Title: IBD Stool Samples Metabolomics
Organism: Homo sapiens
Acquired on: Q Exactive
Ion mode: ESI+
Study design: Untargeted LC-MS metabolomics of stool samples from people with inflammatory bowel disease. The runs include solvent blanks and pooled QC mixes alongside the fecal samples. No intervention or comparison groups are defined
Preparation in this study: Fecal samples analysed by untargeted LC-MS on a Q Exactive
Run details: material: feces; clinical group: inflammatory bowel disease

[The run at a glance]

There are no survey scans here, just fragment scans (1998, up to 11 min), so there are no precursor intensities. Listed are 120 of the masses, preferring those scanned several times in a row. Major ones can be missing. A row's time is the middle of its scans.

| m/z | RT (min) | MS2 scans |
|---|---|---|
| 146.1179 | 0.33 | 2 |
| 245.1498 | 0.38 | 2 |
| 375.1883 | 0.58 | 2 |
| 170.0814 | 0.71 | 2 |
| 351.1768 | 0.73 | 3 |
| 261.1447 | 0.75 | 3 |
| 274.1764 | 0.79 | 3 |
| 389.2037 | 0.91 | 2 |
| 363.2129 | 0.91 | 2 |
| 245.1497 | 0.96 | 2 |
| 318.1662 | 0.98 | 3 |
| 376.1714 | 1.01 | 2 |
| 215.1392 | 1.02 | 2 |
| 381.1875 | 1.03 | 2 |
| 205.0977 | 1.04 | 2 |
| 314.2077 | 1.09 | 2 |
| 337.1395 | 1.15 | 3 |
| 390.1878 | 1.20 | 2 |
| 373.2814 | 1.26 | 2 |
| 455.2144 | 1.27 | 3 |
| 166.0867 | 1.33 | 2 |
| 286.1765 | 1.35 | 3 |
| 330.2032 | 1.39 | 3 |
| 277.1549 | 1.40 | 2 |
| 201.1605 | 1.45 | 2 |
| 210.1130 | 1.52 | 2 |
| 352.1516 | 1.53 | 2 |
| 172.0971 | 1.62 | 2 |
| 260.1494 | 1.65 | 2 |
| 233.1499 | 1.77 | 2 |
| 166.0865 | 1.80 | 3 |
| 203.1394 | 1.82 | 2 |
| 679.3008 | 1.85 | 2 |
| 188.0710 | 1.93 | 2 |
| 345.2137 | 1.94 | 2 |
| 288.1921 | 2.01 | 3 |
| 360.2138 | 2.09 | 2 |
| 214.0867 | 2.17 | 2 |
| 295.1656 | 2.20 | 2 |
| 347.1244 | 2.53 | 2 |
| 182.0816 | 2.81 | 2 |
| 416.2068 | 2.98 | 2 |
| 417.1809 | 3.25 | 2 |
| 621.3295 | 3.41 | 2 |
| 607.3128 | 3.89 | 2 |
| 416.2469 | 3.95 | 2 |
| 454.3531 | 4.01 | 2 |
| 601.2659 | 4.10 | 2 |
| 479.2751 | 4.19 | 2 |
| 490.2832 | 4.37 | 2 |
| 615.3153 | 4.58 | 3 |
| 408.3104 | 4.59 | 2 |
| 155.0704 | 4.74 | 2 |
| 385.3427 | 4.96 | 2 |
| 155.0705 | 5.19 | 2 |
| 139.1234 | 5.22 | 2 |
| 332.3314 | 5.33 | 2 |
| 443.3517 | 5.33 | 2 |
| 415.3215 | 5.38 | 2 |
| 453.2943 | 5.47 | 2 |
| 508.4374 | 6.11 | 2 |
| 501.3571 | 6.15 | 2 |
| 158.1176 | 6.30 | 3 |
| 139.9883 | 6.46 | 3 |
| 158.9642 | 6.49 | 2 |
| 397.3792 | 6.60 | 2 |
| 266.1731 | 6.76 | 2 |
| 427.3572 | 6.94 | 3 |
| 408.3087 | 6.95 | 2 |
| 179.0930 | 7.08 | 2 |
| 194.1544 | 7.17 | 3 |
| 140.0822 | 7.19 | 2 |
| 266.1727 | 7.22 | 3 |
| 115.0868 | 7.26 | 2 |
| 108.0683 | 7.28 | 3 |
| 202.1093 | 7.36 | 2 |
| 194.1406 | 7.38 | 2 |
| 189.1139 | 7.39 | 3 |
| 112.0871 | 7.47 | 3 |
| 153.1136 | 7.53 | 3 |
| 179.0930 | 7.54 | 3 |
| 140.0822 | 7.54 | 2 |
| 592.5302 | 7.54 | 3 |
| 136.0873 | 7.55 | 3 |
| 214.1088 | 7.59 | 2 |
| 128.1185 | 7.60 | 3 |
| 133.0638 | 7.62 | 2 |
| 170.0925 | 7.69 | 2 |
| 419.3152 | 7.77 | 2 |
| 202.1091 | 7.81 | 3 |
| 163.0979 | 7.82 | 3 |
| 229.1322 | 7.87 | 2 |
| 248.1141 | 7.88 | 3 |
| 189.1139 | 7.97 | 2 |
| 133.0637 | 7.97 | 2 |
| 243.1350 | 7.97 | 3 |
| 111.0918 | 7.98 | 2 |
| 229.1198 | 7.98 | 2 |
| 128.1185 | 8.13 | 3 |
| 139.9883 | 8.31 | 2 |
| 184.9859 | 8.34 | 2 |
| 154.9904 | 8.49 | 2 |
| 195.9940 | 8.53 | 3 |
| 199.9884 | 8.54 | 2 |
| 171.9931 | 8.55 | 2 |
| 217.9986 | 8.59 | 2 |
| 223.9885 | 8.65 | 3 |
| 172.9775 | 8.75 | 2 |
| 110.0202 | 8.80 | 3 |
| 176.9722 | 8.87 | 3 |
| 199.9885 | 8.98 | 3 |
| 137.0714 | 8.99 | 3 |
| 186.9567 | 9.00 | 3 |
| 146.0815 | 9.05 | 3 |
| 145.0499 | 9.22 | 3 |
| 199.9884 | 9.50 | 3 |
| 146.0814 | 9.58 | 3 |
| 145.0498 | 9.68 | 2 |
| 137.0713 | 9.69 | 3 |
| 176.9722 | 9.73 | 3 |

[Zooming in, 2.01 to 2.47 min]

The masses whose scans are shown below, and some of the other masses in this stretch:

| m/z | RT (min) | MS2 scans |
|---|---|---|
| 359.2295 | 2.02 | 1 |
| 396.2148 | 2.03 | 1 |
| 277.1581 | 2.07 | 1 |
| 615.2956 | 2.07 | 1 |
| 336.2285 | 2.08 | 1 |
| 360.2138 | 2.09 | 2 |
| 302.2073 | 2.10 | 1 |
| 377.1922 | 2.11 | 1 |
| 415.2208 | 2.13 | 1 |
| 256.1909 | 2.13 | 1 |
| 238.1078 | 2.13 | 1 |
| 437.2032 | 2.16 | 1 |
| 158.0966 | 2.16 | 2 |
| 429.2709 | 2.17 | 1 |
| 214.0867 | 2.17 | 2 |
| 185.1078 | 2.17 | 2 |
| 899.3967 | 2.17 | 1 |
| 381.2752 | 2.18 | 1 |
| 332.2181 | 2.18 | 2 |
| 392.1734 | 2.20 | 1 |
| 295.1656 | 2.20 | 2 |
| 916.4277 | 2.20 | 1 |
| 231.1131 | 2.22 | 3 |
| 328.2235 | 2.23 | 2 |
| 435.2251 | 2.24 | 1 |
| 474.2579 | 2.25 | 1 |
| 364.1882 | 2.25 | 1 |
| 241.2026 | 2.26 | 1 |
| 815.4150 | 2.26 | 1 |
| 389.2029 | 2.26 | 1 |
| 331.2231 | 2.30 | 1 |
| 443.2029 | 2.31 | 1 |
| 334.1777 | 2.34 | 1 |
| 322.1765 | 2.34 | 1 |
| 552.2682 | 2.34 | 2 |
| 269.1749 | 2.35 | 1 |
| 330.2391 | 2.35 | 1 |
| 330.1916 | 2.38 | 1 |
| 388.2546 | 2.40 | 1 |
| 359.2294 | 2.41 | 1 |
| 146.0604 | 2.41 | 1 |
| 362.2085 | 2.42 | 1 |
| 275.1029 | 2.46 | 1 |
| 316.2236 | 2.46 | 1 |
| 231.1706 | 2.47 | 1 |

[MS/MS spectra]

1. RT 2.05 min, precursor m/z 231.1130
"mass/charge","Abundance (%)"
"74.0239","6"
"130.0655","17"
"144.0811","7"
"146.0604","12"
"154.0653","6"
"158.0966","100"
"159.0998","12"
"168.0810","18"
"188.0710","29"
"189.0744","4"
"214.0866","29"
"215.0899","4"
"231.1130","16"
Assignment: C13H14N2O2, seen as [M+H]+. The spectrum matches Tetrahydroharman-3-carboxylic acid, CC1NC(C(=O)O)Cc2c1[nH]c1ccccc21 (MSI level 2).
Fragment ions:
- 74.0239 C2H4NO2+
- 130.0655 C9H8N+ indolylmethyl (quinolinium)
- 144.0811 C10H10N+ loss of C3H5NO2
- 146.0604 C9H8NO+ loss of C4H7NO
- 154.0653 C11H8N+ loss of C2H7NO2
- 158.0966 C11H12N+ loss of C2H3NO2
- 168.0810 C12H10N+ loss of CH5NO2
- 188.0710 C11H10NO2+ loss of C2H5N
- 214.0866 C13H12NO2+ loss of NH3
- 231.1130 C13H15N2O2+ (precursor)

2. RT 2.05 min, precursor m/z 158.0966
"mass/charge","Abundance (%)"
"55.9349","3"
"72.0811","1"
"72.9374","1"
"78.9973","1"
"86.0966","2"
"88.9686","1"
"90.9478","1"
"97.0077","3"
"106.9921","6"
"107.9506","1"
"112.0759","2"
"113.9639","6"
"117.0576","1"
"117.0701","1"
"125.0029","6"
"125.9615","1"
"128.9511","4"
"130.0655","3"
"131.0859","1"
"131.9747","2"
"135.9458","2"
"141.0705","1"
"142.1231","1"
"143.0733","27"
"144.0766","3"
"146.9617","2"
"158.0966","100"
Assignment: Ion formula C11H12N+; adduct and structure open. Possibly formed in the source.
Fragment ions:
- 117.0701 C9H9+ loss of C2H3N
- 130.0655 C9H8N+ loss of C2H4
- 131.0859 C10H11+ loss of HCN
- 143.0733 C10H9N+•
- 158.0966 C11H12N+ (precursor)

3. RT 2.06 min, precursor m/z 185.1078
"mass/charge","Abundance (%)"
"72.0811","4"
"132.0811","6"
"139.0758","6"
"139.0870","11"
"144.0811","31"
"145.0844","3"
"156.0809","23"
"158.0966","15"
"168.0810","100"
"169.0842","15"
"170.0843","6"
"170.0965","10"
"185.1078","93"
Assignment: Ion formula C12H13N2+; adduct and structure open.
Fragment ions:
- 132.0811 C9H10N+ loss of C3H3N
- 144.0811 C10H10N+ loss of C2H3N
- 156.0809 C11H10N+ loss of CH3N
- 158.0966 C11H12N+ loss of HCN
- 168.0810 C12H10N+ loss of NH3
- 185.1078 C12H13N2+ (precursor)

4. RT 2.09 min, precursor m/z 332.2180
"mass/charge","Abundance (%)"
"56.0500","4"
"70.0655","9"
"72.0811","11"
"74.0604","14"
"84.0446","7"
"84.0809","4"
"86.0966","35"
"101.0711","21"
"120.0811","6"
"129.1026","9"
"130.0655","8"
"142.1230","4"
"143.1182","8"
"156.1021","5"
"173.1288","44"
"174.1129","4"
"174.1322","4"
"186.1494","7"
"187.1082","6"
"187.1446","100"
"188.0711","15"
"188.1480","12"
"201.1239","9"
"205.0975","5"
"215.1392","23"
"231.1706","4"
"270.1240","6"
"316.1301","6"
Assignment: Likely formula C15H29N3O5 ([M+H]+, ion C15H30N3O5+).
Candidates for C15H29N3O5 [M+H]+, with the chance of each:
- Thr-Leu-Val, CC(C)CC(NC(=O)C(N)C(C)O)C(=O)NC(C(=O)O)C(C)C 16%
- Thr-Ile-Val, CCC(C)C(NC(=O)C(N)C(C)O)C(=O)NC(C(=O)O)C(C)C 11%
- not listed 73%
Fragment ions:
- 70.0655 C4H8N+
- 72.0811 C4H10N+
- 74.0604 C3H8NO+
- 84.0446 C4H6NO+
- 84.0809 C5H10N+
- 86.0966 C5H12N+
- 101.0711 C4H9N2O+
- 120.0811 C8H10N+
- 129.1026 C6H13N2O+
- 130.0655 C9H8N+
- 142.1230 C8H16NO+
- 143.1182 C7H15N2O+
- 156.1021 C8H14NO2+
- 173.1288 C8H17N2O2+
- 174.1129 C8H16NO3+
- 186.1494 C10H20NO2+
- 187.1082 C8H15N2O3+
- 187.1446 C9H19N2O2+
- 201.1239 C9H17N2O3+
- 215.1392 C10H19N2O3+
- 231.1706 C11H23N2O3+

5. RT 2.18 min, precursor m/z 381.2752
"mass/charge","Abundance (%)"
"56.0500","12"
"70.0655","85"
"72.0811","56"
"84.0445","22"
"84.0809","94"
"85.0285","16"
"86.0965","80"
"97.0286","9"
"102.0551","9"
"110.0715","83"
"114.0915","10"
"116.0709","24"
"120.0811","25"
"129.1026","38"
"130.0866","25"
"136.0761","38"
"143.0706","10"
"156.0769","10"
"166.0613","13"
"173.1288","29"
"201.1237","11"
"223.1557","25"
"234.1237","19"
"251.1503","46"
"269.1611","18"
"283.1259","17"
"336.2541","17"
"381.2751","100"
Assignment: Losses from the precursor: CH3NO to 336.2541. By mass alone: 173.1288 C8H17N2O2+, 156.0769 C6H10N3O2+, 143.0706 C7H11O3+, 136.0761 C8H10NO+, 130.0866 C6H12NO2+, 129.1026 C6H13N2O+, 120.0811 C8H10N+, 116.0709 C5H10NO2+, 114.0915 C6H12NO+, 110.0715 C5H8N3+, 102.0551 C4H8NO2+, 97.0286 C5H5O2+, 86.0965 C5H12N+, 85.0285 C4H5O2+, 84.0809 C5H10N+, 84.0445 C4H6NO+, 72.0811 C4H10N+, 70.0655 C4H8N+, 56.0500 C3H6N+.

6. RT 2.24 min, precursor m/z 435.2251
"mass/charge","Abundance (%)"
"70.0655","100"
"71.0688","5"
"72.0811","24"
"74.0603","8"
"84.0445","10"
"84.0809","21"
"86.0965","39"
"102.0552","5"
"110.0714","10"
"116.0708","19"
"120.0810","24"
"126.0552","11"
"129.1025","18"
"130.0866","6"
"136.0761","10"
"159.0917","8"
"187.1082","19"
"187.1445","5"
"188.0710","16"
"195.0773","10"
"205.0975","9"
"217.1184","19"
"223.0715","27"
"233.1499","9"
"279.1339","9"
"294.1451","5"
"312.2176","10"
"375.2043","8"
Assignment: Candidate ion formulas, none certain: C21H31N4O6+, score 0.18. By mass alone: 159.0917 C10H11N2+, 136.0761 C8H10NO+, 130.0866 C6H12NO2+, 129.1025 C6H13N2O+, 126.0552 C6H8NO2+, 120.0810 C8H10N+, 116.0708 C5H10NO2+, 110.0714 C5H8N3+, 102.0552 C4H8NO2+, 86.0965 C5H12N+, 84.0809 C5H10N+, 84.0445 C4H6NO+, 74.0603 C3H8NO+, 72.0811 C4H10N+, 70.0655 C4H8N+.

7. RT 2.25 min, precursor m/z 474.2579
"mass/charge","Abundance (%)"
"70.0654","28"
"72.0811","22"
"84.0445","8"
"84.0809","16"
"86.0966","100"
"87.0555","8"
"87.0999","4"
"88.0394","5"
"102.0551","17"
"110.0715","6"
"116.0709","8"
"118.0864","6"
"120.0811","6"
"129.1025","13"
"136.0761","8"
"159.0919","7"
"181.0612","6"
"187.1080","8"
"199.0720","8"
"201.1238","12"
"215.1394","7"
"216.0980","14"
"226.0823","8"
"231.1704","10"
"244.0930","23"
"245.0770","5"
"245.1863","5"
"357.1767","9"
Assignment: Best ion formula, uncertain: C20H36N5O8+.
Fragment ions:
- 70.0654 C4H8N+
- 72.0811 C4H10N+
- 84.0445 C4H6NO+
- 84.0809 C5H10N+
- 86.0966 C5H12N+
- 87.0555 C3H7N2O+
- 88.0394 C3H6NO2+
- 102.0551 C4H8NO2+
- 110.0715 C5H8N3+
- 116.0709 C5H10NO2+
- 118.0864 C5H12NO2+
- 120.0811 C8H10N+
- 129.1025 C6H13N2O+
- 136.0761 C8H10NO+
- 159.0919 C10H11N2+
- 181.0612 C8H9N2O3+
- 187.1080 C8H15N2O3+
- 199.0720 C8H11N2O4+
- 201.1238 C9H17N2O3+
- 215.1394 C10H19N2O3+
- 216.0980 C8H14N3O4+
- 226.0823 C9H12N3O4+
- 231.1704 C11H23N2O3+
- 244.0930 C9H14N3O5+
- 245.0770 C9H13N2O6+
- 245.1863 C12H25N2O3+
- 357.1767 C15H25N4O6+

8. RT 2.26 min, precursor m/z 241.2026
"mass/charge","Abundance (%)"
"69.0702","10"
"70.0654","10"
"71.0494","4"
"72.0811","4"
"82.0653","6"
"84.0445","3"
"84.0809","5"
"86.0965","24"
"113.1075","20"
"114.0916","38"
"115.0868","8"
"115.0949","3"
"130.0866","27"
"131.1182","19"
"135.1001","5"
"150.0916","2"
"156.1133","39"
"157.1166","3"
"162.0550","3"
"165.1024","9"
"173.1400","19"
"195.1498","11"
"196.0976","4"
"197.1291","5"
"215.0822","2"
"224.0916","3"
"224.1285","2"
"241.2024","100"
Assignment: Tentatively CC(=O)NCCCCNC(N)=NCC=C(C)C (C12H24N4O, [M+H]+).
Candidates for C12H24N4O [M+H]+, with the chance of each:
- CC(=O)NCCCCNC(N)=NCC=C(C)C 52%
- CC(=O)NCCCCN(CC=C(C)C)C(=N)N 13%
- CC(=O)NCCCCN(C=NN)CC=C(C)C 3%
- not listed 32%
Fragment ions:
- 69.0702 C5H9+
- 70.0654 C4H8N+
- 71.0494 C4H7O+
- 72.0811 C4H10N+
- 82.0653 C5H8N+
- 84.0445 C4H6NO+
- 84.0809 C5H10N+
- 86.0965 C5H12N+
- 113.1075 C6H13N2+
- 114.0916 C6H12NO+
- 115.0868 C5H11N2O+
- 131.1182 C6H15N2O+
- 156.1133 C7H14N3O+ loss of C5H11N
- 173.1400 C7H17N4O+ loss of C5H8
- 195.1498 C11H19N2O+ loss of CH6N2
- 241.2024 C12H25N4O+ (precursor)

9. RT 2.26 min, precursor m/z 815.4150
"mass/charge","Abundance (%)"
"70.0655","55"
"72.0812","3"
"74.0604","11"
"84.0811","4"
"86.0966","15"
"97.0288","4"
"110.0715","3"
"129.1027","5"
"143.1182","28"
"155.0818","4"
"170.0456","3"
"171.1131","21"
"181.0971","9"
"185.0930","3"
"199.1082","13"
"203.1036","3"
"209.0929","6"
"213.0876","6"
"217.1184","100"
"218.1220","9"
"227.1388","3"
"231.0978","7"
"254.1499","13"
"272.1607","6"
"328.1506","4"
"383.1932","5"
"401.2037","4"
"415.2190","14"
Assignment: By mass alone: 171.1131 C8H15N2O2+, 143.1182 C7H15N2O+, 86.0966 C5H12N+, 74.0604 C3H8NO+, 70.0655 C4H8N+.

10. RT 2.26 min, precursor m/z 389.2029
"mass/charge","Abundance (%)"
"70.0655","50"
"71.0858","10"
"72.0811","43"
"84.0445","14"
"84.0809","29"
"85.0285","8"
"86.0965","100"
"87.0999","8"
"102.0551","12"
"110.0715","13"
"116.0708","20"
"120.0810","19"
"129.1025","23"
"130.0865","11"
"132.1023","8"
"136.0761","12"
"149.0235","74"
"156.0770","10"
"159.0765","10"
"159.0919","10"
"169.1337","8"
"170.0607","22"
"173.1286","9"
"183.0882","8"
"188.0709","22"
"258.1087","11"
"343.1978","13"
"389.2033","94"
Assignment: Losses from the precursor: CH2O2 to 343.1978. By mass alone: 173.1286 C8H17N2O2+, 169.1337 C9H17N2O+, 159.0919 C10H11N2+, 159.0765 C6H11N2O3+, 156.0770 C6H10N3O2+, 136.0761 C8H10NO+, 132.1023 C6H14NO2+, 130.0865 C6H12NO2+, 129.1025 C6H13N2O+, 120.0810 C8H10N+, 116.0708 C5H10NO2+, 110.0715 C5H8N3+, 102.0551 C4H8NO2+, 86.0965 C5H12N+, 85.0285 C4H5O2+, 84.0809 C5H10N+, 84.0445 C4H6NO+, 72.0811 C4H10N+, 71.0858 C5H11+, 70.0655 C4H8N+.

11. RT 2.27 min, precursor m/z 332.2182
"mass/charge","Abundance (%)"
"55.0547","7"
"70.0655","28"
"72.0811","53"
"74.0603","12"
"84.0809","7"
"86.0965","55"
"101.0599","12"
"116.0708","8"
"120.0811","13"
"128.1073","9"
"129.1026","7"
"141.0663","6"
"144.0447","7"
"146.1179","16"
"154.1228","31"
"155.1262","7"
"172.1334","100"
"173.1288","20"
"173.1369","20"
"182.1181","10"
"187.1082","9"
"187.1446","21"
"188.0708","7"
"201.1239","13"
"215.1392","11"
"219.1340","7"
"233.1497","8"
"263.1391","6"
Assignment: Likely formula C15H29N3O5 ([M+H]+, ion C15H30N3O5+).
Fragment ions:
- 55.0547 C4H7+
- 70.0655 C4H8N+
- 72.0811 C4H10N+
- 74.0603 C3H8NO+
- 84.0809 C5H10N+
- 86.0965 C5H12N+
- 101.0599 C5H9O2+
- 116.0708 C5H10NO2+
- 120.0811 C8H10N+
- 128.1073 C7H14NO+
- 129.1026 C6H13N2O+
- 141.0663 C6H9N2O2+
- 144.0447 C9H6NO+
- 146.1179 C7H16NO2+
- 154.1228 C9H16NO+
- 172.1334 C9H18NO2+
- 173.1288 C8H17N2O2+
- 182.1181 C10H16NO2+
- 187.1082 C8H15N2O3+
- 187.1446 C9H19N2O2+
- 201.1239 C9H17N2O3+
- 215.1392 C10H19N2O3+
- 219.1340 C9H19N2O4+
- 233.1497 C10H21N2O4+ loss of C5H9NO

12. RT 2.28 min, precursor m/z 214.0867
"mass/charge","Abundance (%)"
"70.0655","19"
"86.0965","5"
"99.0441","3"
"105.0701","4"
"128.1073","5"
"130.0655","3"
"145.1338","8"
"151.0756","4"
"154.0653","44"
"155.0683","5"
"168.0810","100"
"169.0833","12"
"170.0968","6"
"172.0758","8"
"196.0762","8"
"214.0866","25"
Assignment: This mass peaks at the same time as that of scan 1, and together they fit one molecule, C13H14N2O2, as [M+H]+ there and [M+H-NH3]+ here. The ion is then C13H12NO2+.
Fragment ions:
- 105.0701 C8H9+
- 154.0653 C11H8N+ loss of C2H4O2
- 168.0810 C12H10N+ loss of CH2O2
- 170.0968 C12H12N+ loss of CO2
- 172.0758 C11H10NO+ loss of C2H2O
- 196.0762 C13H10NO+ loss of H2O
- 214.0866 C13H12NO2+ (precursor)

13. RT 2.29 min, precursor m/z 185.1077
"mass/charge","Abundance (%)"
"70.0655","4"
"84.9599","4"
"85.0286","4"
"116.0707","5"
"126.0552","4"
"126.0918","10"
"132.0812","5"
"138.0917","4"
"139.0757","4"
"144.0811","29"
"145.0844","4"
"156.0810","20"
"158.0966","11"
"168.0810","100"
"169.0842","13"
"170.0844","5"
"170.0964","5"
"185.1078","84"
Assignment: Likely formula C12H12N2 ([M+H]+, ion C12H13N2+).
Candidates for C12H12N2 [M+H]+, with the chance of each:
- 1-methylidene-2,3,4,9-tetrahydropyrido[3,4-b]indole, C=C1NCCc2c1[nH]c1ccccc21 21%
- not listed 79%
Fragment ions:
- 70.0655 C4H8N+
- 132.0812 C9H10N+ loss of C3H3N
- 144.0811 C10H10N+ loss of C2H3N
- 156.0810 C11H10N+ loss of CH3N
- 158.0966 C11H12N+ loss of HCN
- 168.0810 C12H10N+ loss of NH3
- 185.1078 C12H13N2+ (precursor)

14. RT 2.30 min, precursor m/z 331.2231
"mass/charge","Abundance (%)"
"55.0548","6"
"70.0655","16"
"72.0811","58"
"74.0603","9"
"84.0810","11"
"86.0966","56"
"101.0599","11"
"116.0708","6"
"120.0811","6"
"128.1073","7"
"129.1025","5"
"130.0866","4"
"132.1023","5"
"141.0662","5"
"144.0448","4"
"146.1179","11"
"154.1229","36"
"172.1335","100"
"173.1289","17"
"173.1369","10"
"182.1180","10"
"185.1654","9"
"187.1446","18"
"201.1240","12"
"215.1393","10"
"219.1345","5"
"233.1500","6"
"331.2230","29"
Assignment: Likely formula C16H30N2O5 ([M+H]+, ion C16H31N2O5+). Likely class: Carboxylic acids and derivatives.
Fragment ions:
- 55.0548 C4H7+
- 70.0655 C4H8N+
- 72.0811 C4H10N+
- 74.0603 C3H8NO+
- 84.0810 C5H10N+
- 86.0966 C5H12N+
- 101.0599 C5H9O2+
- 116.0708 C5H10NO2+
- 120.0811 C8H10N+
- 128.1073 C7H14NO+
- 129.1025 C6H13N2O+
- 130.0866 C6H12NO2+
- 132.1023 C6H14NO2+
- 141.0662 C6H9N2O2+
- 144.0448 C9H6NO+
- 146.1179 C7H16NO2+
- 154.1229 C9H16NO+
- 172.1335 C9H18NO2+
- 173.1289 C8H17N2O2+
- 182.1180 C10H16NO2+
- 185.1654 C10H21N2O+
- 187.1446 C9H19N2O2+
- 201.1240 C9H17N2O3+
- 215.1393 C10H19N2O3+
- 219.1345 C9H19N2O4+
- 233.1500 C10H21N2O4+ loss of C6H10O
- 331.2230 C16H31N2O5+ (precursor)

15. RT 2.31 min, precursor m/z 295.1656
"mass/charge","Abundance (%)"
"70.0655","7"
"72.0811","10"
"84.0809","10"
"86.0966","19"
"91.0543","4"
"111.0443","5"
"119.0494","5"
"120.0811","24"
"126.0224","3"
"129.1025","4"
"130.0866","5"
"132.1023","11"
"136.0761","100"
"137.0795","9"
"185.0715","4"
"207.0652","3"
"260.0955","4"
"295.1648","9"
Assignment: H-Tyr-Ile-OH, CCC(C)C(NC(=O)C(N)Cc1ccc(O)cc1)C(=O)O or a close isomer (C15H22N2O4, [M+H]+).
Candidates for C15H22N2O4 [M+H]+, with the chance of each:
- H-Tyr-Ile-OH, CCC(C)C(NC(=O)C(N)Cc1ccc(O)cc1)C(=O)O 13%
- H-Tyr-Leu-OH, CC(C)CC(NC(=O)C(N)Cc1ccc(O)cc1)C(=O)O 9%
- not listed 78%
Fragment ions:
- 70.0655 C4H8N+
- 72.0811 C4H10N+
- 84.0809 C5H10N+
- 86.0966 C5H12N+
- 91.0543 C7H7+
- 111.0443 C6H7O2+
- 119.0494 C8H7O+
- 120.0811 C8H10N+
- 129.1025 C6H13N2O+
- 130.0866 C6H12NO2+
- 132.1023 C6H14NO2+
- 136.0761 C8H10NO+
- 295.1648 C15H23N2O4+ (precursor)

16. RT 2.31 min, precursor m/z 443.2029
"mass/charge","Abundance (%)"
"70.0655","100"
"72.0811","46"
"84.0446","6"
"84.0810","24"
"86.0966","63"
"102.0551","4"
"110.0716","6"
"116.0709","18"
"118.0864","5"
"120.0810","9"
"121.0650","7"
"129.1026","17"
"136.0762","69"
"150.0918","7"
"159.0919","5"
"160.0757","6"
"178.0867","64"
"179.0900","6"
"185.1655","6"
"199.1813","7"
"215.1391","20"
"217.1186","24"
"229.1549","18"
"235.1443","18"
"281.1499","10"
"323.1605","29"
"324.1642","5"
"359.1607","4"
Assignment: Candidate ion formulas, none certain: C20H31N2O9+, score 0.73. If C20H31N2O9+: peaks explained: 359.1607 C19H23N2O5+, 323.1605 C16H23N2O5+, 281.1499 C14H21N2O4+, 235.1443 C13H19N2O2+, 229.1549 C11H21N2O3+, 217.1186 C9H17N2O4+, 215.1391 C10H19N2O3+, 199.1813 C11H23N2O+, 185.1655 C10H21N2O+, 178.0867 C10H12NO2+, 160.0757 C10H10NO+, 159.0919 C10H11N2+, 150.0918 C9H12NO+, 136.0762 C8H10NO+, 129.1026 C6H13N2O+, 121.0650 C8H9O+, 120.0810 C8H10N+, 118.0864 C5H12NO2+, 116.0709 C5H10NO2+, 102.0551 C4H8NO2+, 86.0966 C5H12N+, 84.0810 C5H10N+, 84.0446 C4H6NO+, 72.0811 C4H10N+, 70.0655 C4H8N+. Losses from the precursor: C6H10O5 to 281.1499.

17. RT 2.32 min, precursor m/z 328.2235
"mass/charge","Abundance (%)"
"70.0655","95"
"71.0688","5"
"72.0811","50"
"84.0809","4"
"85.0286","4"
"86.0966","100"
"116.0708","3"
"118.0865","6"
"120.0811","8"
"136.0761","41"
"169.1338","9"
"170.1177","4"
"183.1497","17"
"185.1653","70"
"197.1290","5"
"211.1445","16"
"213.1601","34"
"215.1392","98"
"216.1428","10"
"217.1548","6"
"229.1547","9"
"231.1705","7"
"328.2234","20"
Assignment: Likely formula C16H29N3O4 ([M+H]+, ion C16H30N3O4+). Likely class: Carboxylic acids and derivatives.
Candidates for C16H29N3O4 [M+H]+, with the chance of each:
- Ile-Val-Pro, CCC(C)C(N)C(=O)NC(C(=O)N1CCCC1C(=O)O)C(C)C 8%
- Leu-Val-Pro, CC(C)CC(N)C(=O)NC(C(=O)N1CCCC1C(=O)O)C(C)C 5%
- not listed 87%
Fragment ions:
- 70.0655 C4H8N+
- 72.0811 C4H10N+
- 85.0286 C4H5O2+
- 86.0966 C5H12N+
- 118.0865 C5H12NO2+
- 120.0811 C8H10N+
- 136.0761 C8H10NO+
- 169.1338 C9H17N2O+
- 183.1497 C10H19N2O+
- 185.1653 C10H21N2O+
- 197.1290 C10H17N2O2+
- 211.1445 C11H19N2O2+
- 213.1601 C11H21N2O2+
- 215.1392 C10H19N2O3+
- 217.1548 C10H21N2O3+
- 229.1547 C11H21N2O3+ loss of C5H9NO
- 231.1705 C11H23N2O3+ loss of C5H7NO
- 328.2234 C16H30N3O4+ (precursor)

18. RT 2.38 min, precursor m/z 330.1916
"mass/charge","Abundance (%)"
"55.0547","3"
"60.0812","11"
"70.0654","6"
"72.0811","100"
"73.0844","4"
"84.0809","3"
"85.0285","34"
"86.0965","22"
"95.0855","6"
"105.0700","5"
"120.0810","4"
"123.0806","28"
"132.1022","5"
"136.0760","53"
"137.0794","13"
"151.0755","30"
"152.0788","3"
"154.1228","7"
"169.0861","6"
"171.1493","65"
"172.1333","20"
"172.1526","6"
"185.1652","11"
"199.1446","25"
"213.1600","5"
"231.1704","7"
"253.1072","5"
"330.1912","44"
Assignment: Likely formula C16H27NO6 ([M+H]+, ion C16H28NO6+). Likely class: Fatty Acyls. This scan alone may not settle the call.
Fragment ions:
- 60.0812 C3H10N+
- 70.0654 C4H8N+
- 72.0811 C4H10N+
- 85.0285 C4H5O2+
- 86.0965 C5H12N+
- 95.0855 C7H11+
- 105.0700 C8H9+
- 120.0810 C8H10N+
- 123.0806 C8H11O+
- 132.1022 C6H14NO2+
- 136.0760 C8H10NO+
- 151.0755 C9H11O2+
- 154.1228 C9H16NO+
- 169.0861 C9H13O3+
- 172.1333 C9H18NO2+
- 253.1072 C13H17O5+
- 330.1912 C16H28NO6+ (precursor)

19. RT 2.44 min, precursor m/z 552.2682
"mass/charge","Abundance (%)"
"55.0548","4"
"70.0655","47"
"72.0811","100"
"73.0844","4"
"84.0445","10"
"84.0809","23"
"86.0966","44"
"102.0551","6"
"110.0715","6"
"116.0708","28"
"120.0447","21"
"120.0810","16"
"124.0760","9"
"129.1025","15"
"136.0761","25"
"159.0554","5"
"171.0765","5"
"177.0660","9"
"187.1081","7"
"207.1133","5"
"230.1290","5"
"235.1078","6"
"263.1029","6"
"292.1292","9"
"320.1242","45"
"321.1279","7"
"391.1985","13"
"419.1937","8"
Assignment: Best ion formula, uncertain: C25H38N5O9+. This scan alone may not settle the call.
Candidates for C25H37N5O9 [M+H]+, with the chance of each:
- CC(O)C(NC(=O)C(NC(=O)C1CCCN1C(=O)C(Cc1ccccc1)NC(=O)C(N)CO)C(C)O)C(=O)O (in silico) 12%
- not listed 88%
Fragment ions:
- 55.0548 C4H7+
- 70.0655 C4H8N+
- 72.0811 C4H10N+
- 84.0445 C4H6NO+
- 84.0809 C5H10N+
- 86.0966 C5H12N+
- 102.0551 C4H8NO2+
- 110.0715 C5H8N3+
- 116.0708 C5H10NO2+
- 120.0447 C7H6NO+
- 120.0810 C8H10N+
- 124.0760 C7H10NO+
- 129.1025 C6H13N2O+
- 136.0761 C8H10NO+
- 159.0554 C9H7N2O+
- 171.0765 C7H11N2O3+
- 177.0660 C9H9N2O2+
- 187.1081 C8H15N2O3+
- 207.1133 C11H15N2O2+
- 230.1290 C13H16N3O+
- 235.1078 C12H15N2O3+
- 263.1029 C13H15N2O4+
- 292.1292 C14H18N3O4+
- 320.1242 C15H18N3O5+
- 391.1985 C19H27N4O5+
- 419.1937 C20H27N4O6+

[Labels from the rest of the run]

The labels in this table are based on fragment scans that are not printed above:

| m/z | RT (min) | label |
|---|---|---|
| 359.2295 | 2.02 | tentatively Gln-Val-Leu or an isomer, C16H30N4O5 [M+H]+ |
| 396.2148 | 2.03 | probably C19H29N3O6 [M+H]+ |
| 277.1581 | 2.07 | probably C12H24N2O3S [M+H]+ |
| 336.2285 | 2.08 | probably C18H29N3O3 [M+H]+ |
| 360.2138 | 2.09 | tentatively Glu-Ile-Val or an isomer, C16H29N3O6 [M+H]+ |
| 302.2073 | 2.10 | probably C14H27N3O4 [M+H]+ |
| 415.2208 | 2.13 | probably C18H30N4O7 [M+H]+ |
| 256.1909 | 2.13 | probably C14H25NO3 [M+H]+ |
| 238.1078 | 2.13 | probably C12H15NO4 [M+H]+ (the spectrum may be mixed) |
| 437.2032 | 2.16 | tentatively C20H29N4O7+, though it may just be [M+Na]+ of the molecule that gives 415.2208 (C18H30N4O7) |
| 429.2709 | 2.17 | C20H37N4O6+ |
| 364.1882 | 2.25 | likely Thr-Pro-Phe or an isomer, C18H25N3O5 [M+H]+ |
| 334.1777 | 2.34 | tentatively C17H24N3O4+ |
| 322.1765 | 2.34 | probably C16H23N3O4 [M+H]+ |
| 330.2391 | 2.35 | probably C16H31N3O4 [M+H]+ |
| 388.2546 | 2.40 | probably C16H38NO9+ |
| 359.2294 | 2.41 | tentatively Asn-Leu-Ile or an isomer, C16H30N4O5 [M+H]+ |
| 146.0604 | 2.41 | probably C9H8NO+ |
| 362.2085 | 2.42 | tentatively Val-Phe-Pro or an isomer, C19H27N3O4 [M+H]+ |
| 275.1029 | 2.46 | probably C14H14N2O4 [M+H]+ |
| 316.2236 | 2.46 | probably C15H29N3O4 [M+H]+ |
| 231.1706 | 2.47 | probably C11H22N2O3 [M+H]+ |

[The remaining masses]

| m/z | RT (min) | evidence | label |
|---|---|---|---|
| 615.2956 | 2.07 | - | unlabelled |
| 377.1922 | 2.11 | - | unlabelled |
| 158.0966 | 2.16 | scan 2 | probably C11H12N+ |
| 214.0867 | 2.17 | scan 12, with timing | probably [M+H-NH3]+ of the molecule that gives 231.1131 (putatively Tetrahydroharman-3-carboxylic acid) |
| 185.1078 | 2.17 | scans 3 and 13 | probably C12H12N2 [M+H]+ |
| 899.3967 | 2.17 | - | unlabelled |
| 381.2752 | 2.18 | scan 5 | unlabelled |
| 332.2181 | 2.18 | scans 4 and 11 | probably C15H29N3O5 [M+H]+ |
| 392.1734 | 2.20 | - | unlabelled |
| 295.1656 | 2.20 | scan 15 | H-Tyr-Ile-OH or an isomer, C15H22N2O4 [M+H]+ |
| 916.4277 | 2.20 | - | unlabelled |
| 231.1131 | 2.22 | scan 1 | putatively Tetrahydroharman-3-carboxylic acid, C13H14N2O2 [M+H]+ |
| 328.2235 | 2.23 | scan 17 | probably C16H29N3O4 [M+H]+ |
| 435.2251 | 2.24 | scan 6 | unlabelled |
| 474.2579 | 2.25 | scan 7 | tentatively C20H36N5O8+ |
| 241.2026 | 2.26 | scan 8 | tentatively CC(=O)NCCCCNC(N)=NCC=C(C)C, C12H24N4O [M+H]+ |
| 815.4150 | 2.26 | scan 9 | unlabelled |
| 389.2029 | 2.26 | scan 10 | unlabelled |
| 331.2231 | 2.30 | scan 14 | probably C16H30N2O5 [M+H]+ |
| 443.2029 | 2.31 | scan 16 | unlabelled |
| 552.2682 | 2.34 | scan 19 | tentatively C25H38N5O9+ |
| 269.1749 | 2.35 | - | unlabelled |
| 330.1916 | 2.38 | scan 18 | probably C16H27NO6 [M+H]+ |

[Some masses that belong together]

- At 2.22 min, 2 masses probably come from one molecule, putatively Tetrahydroharman-3-carboxylic acid (C13H14N2O2): 231.1131 [M+H]+ and 214.0867 [M+H-NH3]+.